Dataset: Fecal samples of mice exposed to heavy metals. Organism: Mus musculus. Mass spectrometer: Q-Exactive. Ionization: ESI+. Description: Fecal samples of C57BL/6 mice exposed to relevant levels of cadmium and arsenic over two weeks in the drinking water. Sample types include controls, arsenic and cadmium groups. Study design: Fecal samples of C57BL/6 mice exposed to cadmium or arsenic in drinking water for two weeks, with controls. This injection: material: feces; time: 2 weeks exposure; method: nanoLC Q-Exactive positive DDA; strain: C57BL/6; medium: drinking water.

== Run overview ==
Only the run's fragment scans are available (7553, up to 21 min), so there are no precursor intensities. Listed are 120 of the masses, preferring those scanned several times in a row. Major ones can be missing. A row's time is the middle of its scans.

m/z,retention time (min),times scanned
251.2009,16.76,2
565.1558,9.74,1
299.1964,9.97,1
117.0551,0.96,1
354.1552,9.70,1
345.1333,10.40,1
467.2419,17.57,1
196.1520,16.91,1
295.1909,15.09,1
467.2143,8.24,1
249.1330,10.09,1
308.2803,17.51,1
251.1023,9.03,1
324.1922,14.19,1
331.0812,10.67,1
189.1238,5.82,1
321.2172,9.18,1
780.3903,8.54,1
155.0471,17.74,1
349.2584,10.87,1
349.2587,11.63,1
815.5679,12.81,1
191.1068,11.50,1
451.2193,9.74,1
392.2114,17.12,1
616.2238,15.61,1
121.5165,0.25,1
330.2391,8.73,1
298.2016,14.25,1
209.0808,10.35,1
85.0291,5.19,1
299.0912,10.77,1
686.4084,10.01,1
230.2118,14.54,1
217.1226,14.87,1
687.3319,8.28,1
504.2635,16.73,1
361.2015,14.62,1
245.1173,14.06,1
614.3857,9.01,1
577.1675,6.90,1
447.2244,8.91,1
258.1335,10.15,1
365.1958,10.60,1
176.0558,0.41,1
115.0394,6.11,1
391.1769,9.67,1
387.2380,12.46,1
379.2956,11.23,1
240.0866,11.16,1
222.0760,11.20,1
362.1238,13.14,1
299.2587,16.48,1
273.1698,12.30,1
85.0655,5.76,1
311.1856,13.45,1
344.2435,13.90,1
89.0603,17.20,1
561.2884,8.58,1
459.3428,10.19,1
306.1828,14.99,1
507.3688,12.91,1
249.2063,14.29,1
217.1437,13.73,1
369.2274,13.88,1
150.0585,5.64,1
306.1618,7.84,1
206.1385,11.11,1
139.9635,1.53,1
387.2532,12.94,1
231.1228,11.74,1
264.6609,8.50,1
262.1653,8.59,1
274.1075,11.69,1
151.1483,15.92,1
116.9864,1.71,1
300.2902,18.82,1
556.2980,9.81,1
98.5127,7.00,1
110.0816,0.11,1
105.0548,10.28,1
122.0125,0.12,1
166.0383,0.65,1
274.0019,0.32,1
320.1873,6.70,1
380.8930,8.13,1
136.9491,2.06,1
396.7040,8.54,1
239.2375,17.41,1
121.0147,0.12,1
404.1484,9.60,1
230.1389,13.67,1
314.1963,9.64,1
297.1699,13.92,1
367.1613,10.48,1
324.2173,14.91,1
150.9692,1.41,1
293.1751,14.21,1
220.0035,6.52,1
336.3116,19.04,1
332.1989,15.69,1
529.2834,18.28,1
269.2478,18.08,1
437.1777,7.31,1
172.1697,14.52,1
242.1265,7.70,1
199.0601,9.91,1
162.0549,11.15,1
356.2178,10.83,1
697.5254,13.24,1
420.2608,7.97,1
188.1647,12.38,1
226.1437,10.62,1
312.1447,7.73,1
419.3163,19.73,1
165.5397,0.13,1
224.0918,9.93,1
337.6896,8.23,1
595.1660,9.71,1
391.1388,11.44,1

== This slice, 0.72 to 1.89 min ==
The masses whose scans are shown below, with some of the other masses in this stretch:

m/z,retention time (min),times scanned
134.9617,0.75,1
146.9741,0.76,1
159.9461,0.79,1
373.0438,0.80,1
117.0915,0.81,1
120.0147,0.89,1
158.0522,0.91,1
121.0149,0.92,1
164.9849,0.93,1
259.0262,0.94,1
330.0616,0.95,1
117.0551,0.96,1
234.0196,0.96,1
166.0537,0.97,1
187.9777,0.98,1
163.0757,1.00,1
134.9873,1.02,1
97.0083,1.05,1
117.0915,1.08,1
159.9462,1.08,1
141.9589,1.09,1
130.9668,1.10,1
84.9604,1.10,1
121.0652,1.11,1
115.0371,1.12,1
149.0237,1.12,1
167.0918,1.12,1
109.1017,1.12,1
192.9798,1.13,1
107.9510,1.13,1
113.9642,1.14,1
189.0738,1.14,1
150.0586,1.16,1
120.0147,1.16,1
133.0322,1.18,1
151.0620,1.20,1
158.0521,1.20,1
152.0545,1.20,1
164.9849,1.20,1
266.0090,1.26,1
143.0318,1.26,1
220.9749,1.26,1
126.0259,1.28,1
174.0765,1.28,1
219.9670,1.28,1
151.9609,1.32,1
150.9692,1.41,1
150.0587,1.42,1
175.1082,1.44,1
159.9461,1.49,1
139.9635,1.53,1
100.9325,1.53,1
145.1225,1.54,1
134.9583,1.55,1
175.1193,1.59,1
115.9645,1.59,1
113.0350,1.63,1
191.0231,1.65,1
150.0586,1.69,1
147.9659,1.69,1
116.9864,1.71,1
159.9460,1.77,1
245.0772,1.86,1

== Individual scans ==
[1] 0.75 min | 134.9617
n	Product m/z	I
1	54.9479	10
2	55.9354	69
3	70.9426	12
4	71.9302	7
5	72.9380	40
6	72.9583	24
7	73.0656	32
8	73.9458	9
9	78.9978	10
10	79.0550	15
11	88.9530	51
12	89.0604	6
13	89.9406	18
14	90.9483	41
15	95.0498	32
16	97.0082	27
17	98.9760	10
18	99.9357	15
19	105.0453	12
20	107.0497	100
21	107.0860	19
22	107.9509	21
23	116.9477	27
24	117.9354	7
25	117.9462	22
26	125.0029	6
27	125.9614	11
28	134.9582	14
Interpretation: Likely iron adduct ion: FeCH5NO3+.

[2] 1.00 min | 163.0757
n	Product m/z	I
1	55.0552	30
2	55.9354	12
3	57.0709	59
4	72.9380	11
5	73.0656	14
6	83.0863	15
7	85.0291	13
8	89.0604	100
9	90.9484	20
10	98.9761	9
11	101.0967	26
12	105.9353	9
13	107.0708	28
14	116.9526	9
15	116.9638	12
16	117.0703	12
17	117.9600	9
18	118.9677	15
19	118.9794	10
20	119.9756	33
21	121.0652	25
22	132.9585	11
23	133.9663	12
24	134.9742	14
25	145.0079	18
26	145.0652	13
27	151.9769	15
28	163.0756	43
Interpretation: C10H11O2+; most likely C10H10O2 as [M+H]+. No structure assigned.

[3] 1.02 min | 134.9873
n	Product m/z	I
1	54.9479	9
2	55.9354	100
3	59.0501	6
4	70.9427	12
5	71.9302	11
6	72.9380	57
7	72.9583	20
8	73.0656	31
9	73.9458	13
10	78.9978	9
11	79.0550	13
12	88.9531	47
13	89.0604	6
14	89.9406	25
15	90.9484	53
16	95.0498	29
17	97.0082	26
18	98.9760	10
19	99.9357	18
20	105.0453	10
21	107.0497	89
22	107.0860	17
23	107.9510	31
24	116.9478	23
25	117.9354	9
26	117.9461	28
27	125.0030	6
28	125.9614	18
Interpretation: Likely inorganic or metal-containing ion.

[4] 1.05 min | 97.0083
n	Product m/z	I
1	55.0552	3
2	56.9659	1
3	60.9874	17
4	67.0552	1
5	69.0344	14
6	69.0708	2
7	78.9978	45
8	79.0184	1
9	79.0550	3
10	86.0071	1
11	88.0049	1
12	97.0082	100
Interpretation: Neutral losses: H2O to 78.9978, 2 H2O to 60.9874.

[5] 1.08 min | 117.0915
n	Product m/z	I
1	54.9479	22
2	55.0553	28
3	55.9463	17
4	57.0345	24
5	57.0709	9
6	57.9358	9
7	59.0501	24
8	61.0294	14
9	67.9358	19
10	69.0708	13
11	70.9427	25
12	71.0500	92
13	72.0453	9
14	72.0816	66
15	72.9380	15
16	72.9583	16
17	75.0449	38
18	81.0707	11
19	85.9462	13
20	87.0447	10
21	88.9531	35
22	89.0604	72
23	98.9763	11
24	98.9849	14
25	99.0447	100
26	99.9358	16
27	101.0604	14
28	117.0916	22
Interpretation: C6H13O2+; most likely C6H12O2 as [M+H]+. No structure assigned.

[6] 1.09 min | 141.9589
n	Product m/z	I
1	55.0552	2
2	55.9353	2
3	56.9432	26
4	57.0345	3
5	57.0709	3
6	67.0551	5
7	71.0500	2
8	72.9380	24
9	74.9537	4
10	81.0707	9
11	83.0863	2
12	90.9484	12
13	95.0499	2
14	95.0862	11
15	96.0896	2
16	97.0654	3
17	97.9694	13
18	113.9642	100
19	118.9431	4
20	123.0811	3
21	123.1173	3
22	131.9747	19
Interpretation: Likely iron adduct ion: FeC3H4NO2+.

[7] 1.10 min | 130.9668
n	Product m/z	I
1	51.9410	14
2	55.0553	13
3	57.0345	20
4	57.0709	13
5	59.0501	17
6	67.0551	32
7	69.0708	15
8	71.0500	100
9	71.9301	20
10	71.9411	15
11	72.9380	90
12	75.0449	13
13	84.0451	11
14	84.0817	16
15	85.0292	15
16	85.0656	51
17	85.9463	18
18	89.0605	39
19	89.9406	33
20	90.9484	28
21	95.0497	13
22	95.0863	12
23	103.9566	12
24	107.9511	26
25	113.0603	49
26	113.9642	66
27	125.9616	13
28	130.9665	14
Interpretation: Neutral losses: HCN to 103.9566, CH3NO to 85.9463.

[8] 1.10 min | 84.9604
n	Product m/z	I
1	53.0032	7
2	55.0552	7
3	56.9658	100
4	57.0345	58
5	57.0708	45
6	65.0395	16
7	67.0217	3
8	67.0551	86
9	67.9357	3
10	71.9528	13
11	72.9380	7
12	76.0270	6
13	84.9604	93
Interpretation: Neutral losses: CO to 56.9658.

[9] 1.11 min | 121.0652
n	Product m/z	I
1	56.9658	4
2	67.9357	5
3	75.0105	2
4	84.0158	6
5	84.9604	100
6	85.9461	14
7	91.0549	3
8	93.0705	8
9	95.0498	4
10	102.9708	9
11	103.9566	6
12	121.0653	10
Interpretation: Tentative composition C8H9O+. The call may need more than this one scan. Some main peaks are unassigned, so the spectrum may be mixed.

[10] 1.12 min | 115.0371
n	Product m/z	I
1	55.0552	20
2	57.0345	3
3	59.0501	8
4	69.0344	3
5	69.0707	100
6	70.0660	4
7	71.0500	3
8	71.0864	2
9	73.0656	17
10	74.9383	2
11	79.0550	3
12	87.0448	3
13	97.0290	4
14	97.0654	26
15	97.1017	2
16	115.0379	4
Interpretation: By mass alone: 59.0501 C3H7O+.

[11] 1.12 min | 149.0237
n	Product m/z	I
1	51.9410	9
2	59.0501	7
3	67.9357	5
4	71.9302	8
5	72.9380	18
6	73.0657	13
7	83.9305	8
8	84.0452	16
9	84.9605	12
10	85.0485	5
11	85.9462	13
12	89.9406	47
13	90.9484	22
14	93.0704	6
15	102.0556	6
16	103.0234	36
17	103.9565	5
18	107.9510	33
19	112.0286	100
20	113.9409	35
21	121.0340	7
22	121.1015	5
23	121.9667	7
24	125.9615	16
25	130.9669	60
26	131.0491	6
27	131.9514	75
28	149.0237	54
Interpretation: Composition C8H5O3+; not identified further. Possibly formed in the source. Some main peaks are unassigned, so the spectrum may be mixed.

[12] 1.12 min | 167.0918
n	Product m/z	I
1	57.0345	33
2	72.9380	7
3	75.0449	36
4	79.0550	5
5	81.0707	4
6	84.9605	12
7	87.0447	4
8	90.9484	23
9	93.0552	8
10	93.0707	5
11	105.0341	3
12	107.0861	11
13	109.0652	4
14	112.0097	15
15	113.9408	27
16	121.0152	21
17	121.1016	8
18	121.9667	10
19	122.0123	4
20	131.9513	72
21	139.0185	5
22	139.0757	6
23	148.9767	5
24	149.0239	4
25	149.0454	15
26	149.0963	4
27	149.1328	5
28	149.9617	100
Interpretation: C6H15O5+; most likely C6H14O5 as [M+H]+. No structure assigned. Some main peaks are unassigned, so the spectrum may be mixed.

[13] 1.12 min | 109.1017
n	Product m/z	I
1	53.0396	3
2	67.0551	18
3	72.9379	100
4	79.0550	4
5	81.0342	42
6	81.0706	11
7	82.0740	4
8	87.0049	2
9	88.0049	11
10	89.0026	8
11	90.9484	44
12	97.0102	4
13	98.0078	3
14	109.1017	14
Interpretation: Composition C8H13+; not identified further. This ion alone may not settle the call. Some main peaks are unassigned, so the spectrum may be mixed.

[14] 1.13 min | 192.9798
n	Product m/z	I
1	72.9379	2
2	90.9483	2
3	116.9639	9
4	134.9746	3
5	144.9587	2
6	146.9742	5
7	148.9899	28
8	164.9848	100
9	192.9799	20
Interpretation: Likely inorganic or metal-containing ion.

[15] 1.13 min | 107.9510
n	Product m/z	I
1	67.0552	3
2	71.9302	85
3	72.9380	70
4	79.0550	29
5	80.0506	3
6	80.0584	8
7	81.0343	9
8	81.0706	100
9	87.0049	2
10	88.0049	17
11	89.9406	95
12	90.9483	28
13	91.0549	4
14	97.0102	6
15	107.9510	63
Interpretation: Likely iron adduct ion: FeH4O3+.

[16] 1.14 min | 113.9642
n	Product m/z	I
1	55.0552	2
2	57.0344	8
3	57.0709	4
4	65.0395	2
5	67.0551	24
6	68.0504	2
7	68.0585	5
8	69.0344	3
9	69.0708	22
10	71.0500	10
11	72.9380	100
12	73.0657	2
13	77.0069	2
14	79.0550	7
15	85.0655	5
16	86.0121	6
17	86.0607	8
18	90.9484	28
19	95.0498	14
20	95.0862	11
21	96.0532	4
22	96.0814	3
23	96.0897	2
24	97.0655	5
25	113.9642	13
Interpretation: Likely iron adduct ion: FeC2H4NO+.

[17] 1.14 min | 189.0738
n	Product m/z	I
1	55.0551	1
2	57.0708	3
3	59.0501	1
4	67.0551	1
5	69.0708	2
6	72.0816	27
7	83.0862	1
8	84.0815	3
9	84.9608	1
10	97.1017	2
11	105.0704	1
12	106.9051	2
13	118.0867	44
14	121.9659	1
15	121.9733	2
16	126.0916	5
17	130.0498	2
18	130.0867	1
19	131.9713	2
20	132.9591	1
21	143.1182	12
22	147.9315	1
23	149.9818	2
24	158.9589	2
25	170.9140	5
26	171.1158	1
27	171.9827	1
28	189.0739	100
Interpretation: Comes out with scan 12, and the two masses fit one molecule, C6H14O5, as [M+H]+ there and [M+Na]+ here. The ion is then C6H14NaO5+.

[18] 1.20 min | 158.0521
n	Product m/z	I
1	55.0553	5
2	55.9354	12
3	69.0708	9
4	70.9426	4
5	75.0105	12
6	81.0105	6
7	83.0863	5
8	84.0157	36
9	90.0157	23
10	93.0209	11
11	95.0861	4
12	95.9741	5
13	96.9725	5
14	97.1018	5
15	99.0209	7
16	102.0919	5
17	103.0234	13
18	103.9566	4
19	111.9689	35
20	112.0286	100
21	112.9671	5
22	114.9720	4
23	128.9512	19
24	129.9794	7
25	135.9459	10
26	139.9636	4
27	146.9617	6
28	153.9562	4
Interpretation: Not annotated.

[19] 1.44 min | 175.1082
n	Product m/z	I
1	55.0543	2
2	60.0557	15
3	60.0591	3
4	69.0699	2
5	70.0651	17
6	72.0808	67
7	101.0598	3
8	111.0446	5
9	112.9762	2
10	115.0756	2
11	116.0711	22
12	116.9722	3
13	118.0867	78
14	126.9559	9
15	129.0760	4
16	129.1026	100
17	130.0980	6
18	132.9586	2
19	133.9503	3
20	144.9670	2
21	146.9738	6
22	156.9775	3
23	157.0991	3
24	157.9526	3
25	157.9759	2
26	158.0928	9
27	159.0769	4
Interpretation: C7H15N2O3+; most likely C7H14N2O3 as [M+H]+. No structure assigned.
Peaks: m/z 70.0651 C4H8N+; m/z 72.0808 C4H10N+; m/z 111.0446 C6H7O2+; m/z 116.0711 C5H10NO2+ (loss of C2H5NO); m/z 118.0867 C5H12NO2+ (loss of C2H3NO); m/z 129.1026 C6H13N2O+ (loss of CH2O2); m/z 159.0769 C6H11N2O3+ (loss of CH4)
Ranked candidates for C7H14N2O3 [M+H]+: 48% Gly-Val, CC(C)C(NC(=O)CN)C(=O)O; 52% other

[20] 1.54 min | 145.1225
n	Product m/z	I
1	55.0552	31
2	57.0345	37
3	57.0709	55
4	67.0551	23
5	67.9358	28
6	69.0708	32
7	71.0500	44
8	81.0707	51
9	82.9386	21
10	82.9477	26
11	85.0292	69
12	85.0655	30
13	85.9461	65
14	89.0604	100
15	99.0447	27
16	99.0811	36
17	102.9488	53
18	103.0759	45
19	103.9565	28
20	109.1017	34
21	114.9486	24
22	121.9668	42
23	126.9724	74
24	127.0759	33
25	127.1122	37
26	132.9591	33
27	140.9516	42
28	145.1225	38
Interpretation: Composition C8H17O2+; not identified further.

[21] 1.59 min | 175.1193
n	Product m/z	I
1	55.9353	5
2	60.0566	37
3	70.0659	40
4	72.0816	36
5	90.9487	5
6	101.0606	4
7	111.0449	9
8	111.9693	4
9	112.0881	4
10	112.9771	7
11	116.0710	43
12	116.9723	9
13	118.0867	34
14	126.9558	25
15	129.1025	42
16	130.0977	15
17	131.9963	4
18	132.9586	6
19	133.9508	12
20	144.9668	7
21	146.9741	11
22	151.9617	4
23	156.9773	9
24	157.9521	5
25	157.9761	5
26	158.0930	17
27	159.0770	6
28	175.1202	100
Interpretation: C6H15N4O2+; most likely C6H14N4O2 as [M+H]+. No structure assigned.
Peaks: m/z 70.0659 C4H8N+; m/z 72.0816 C4H10N+; m/z 112.0881 C5H10N3+ (loss of CH5NO2); m/z 116.0710 C5H10NO2+ (loss of CH5N3); m/z 118.0867 C5H12NO2+ (loss of CH3N3); m/z 130.0977 C5H12N3O+ (loss of CH3NO); m/z 158.0930 C6H12N3O2+ (loss of NH3); m/z 175.1202 C6H15N4O2+ (precursor)
Ranked candidates for C6H14N4O2 [M+H]+: 14% Arginine, NC(N)=NCCCC(N)C(=O)O; 86% other

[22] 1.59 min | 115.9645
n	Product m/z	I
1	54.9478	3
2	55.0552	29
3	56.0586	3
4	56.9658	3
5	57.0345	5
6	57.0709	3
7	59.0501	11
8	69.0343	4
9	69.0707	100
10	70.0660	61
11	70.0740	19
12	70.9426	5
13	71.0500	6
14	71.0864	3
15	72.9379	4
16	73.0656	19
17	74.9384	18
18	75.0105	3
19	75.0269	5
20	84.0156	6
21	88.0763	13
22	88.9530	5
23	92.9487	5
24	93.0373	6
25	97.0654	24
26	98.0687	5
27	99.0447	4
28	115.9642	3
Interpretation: No confident match or formula.

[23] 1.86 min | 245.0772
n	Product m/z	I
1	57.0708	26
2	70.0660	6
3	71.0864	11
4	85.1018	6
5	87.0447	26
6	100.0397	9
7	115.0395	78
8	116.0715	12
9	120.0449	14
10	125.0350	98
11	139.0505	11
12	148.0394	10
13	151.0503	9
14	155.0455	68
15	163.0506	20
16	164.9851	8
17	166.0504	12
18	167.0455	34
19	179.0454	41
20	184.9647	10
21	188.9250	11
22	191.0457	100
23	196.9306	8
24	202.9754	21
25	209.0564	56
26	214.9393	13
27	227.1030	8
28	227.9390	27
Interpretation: Tentative: Pseudouridine (C9H12N2O6, [M+H]+), c1nc(O)nc(O)c1C1OC(CO)C(O)C1O, or a close isomer.
Peaks: m/z 100.0397 C4H6NO2+; m/z 120.0449 C7H6NO+; m/z 125.0350 C5H5N2O2+; m/z 139.0505 C6H7N2O2+; m/z 148.0394 C8H6NO2+; m/z 151.0503 C7H7N2O2+ (loss of C2H6O4); m/z 155.0455 C6H7N2O3+ (loss of C3H6O3); m/z 163.0506 C8H7N2O2+; m/z 166.0504 C8H8NO3+ (loss of CH5NO3); m/z 167.0455 C7H7N2O3+ (loss of C2H6O3); m/z 179.0454 C8H7N2O3+; m/z 191.0457 C9H7N2O3+ (loss of 3 H2O); m/z 209.0564 C9H9N2O4+ (loss of 2 H2O)

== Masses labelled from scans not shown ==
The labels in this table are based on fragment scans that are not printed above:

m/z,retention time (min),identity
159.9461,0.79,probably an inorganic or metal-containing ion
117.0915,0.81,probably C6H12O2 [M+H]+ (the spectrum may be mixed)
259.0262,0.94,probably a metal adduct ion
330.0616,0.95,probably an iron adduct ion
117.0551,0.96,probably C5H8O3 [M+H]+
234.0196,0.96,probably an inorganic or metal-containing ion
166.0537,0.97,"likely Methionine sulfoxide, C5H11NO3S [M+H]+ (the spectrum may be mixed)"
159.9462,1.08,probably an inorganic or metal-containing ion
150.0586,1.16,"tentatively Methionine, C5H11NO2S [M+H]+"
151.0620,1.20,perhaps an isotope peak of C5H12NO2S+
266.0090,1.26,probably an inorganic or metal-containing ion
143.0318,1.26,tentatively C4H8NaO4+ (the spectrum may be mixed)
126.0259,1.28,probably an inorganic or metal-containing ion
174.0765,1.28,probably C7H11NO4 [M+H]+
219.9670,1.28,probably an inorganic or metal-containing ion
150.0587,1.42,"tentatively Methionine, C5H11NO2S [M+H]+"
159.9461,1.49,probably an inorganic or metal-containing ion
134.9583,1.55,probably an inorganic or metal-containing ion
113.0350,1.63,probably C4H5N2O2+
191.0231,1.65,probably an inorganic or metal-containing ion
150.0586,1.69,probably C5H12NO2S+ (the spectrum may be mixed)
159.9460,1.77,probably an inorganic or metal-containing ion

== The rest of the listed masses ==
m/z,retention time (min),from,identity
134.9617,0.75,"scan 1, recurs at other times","probably an iron adduct ion (perhaps background, or a peak's tail)"
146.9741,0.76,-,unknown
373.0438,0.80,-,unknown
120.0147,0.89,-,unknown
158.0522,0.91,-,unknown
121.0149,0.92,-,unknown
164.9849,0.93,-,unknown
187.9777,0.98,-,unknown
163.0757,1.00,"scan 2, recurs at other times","probably C10H10O2 [M+H]+ (perhaps background, or a peak's tail)"
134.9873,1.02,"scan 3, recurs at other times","probably an inorganic or metal-containing ion (perhaps background, or a peak's tail)"
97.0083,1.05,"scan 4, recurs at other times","unknown (perhaps background, or a peak's tail)"
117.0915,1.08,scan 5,probably C6H12O2 [M+H]+
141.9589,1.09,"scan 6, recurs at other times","probably an iron adduct ion (perhaps background, or a peak's tail)"
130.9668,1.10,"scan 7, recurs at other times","unknown (perhaps background, or a peak's tail)"
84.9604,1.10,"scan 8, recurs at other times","unknown (perhaps background, or a peak's tail)"
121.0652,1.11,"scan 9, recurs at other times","tentatively C8H9O+ (the spectrum may be mixed) (perhaps background, or a peak's tail)"
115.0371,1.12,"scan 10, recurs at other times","unknown (perhaps background, or a peak's tail)"
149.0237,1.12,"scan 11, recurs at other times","probably C8H5O3+ (the spectrum may be mixed) (perhaps background, or a peak's tail)"
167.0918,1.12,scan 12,probably C6H14O5 [M+H]+ (the spectrum may be mixed)
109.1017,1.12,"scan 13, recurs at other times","probably C8H13+ (the spectrum may be mixed) (perhaps background, or a peak's tail)"
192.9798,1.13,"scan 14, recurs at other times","probably an inorganic or metal-containing ion (perhaps background, or a peak's tail)"
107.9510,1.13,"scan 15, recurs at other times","probably an iron adduct ion (perhaps background, or a peak's tail)"
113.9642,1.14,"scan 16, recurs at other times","probably an iron adduct ion (perhaps background, or a peak's tail)"
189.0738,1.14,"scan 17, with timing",probably [M+Na]+ of the molecule that gives 167.0918 (C6H14O5)
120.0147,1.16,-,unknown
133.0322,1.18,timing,probably [M+H-NH3]+ of the molecule that gives 150.0586 (tentatively Methionine)
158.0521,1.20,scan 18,unknown
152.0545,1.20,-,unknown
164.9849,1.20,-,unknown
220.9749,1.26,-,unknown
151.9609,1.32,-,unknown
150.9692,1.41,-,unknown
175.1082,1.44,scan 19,probably C7H14N2O3 [M+H]+
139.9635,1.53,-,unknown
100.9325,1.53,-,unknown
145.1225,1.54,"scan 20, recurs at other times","probably C8H17O2+ (perhaps background, or a peak's tail)"
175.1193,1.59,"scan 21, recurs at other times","probably C6H14N4O2 [M+H]+ (perhaps background, or a peak's tail)"
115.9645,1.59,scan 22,unknown
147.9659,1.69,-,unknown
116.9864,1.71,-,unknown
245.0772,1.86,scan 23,"tentatively Pseudouridine or an isomer, C9H12N2O6 [M+H]+"

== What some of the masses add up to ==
- At 1.12 min, 2 masses probably come from one molecule, C6H14O5: 167.0918 [M+H]+ and 189.0738 [M+Na]+.
- At 1.16 min, 2 masses probably come from one molecule, tentatively Methionine (C5H11NO2S): 150.0586 [M+H]+ and 133.0322 [M+H-NH3]+.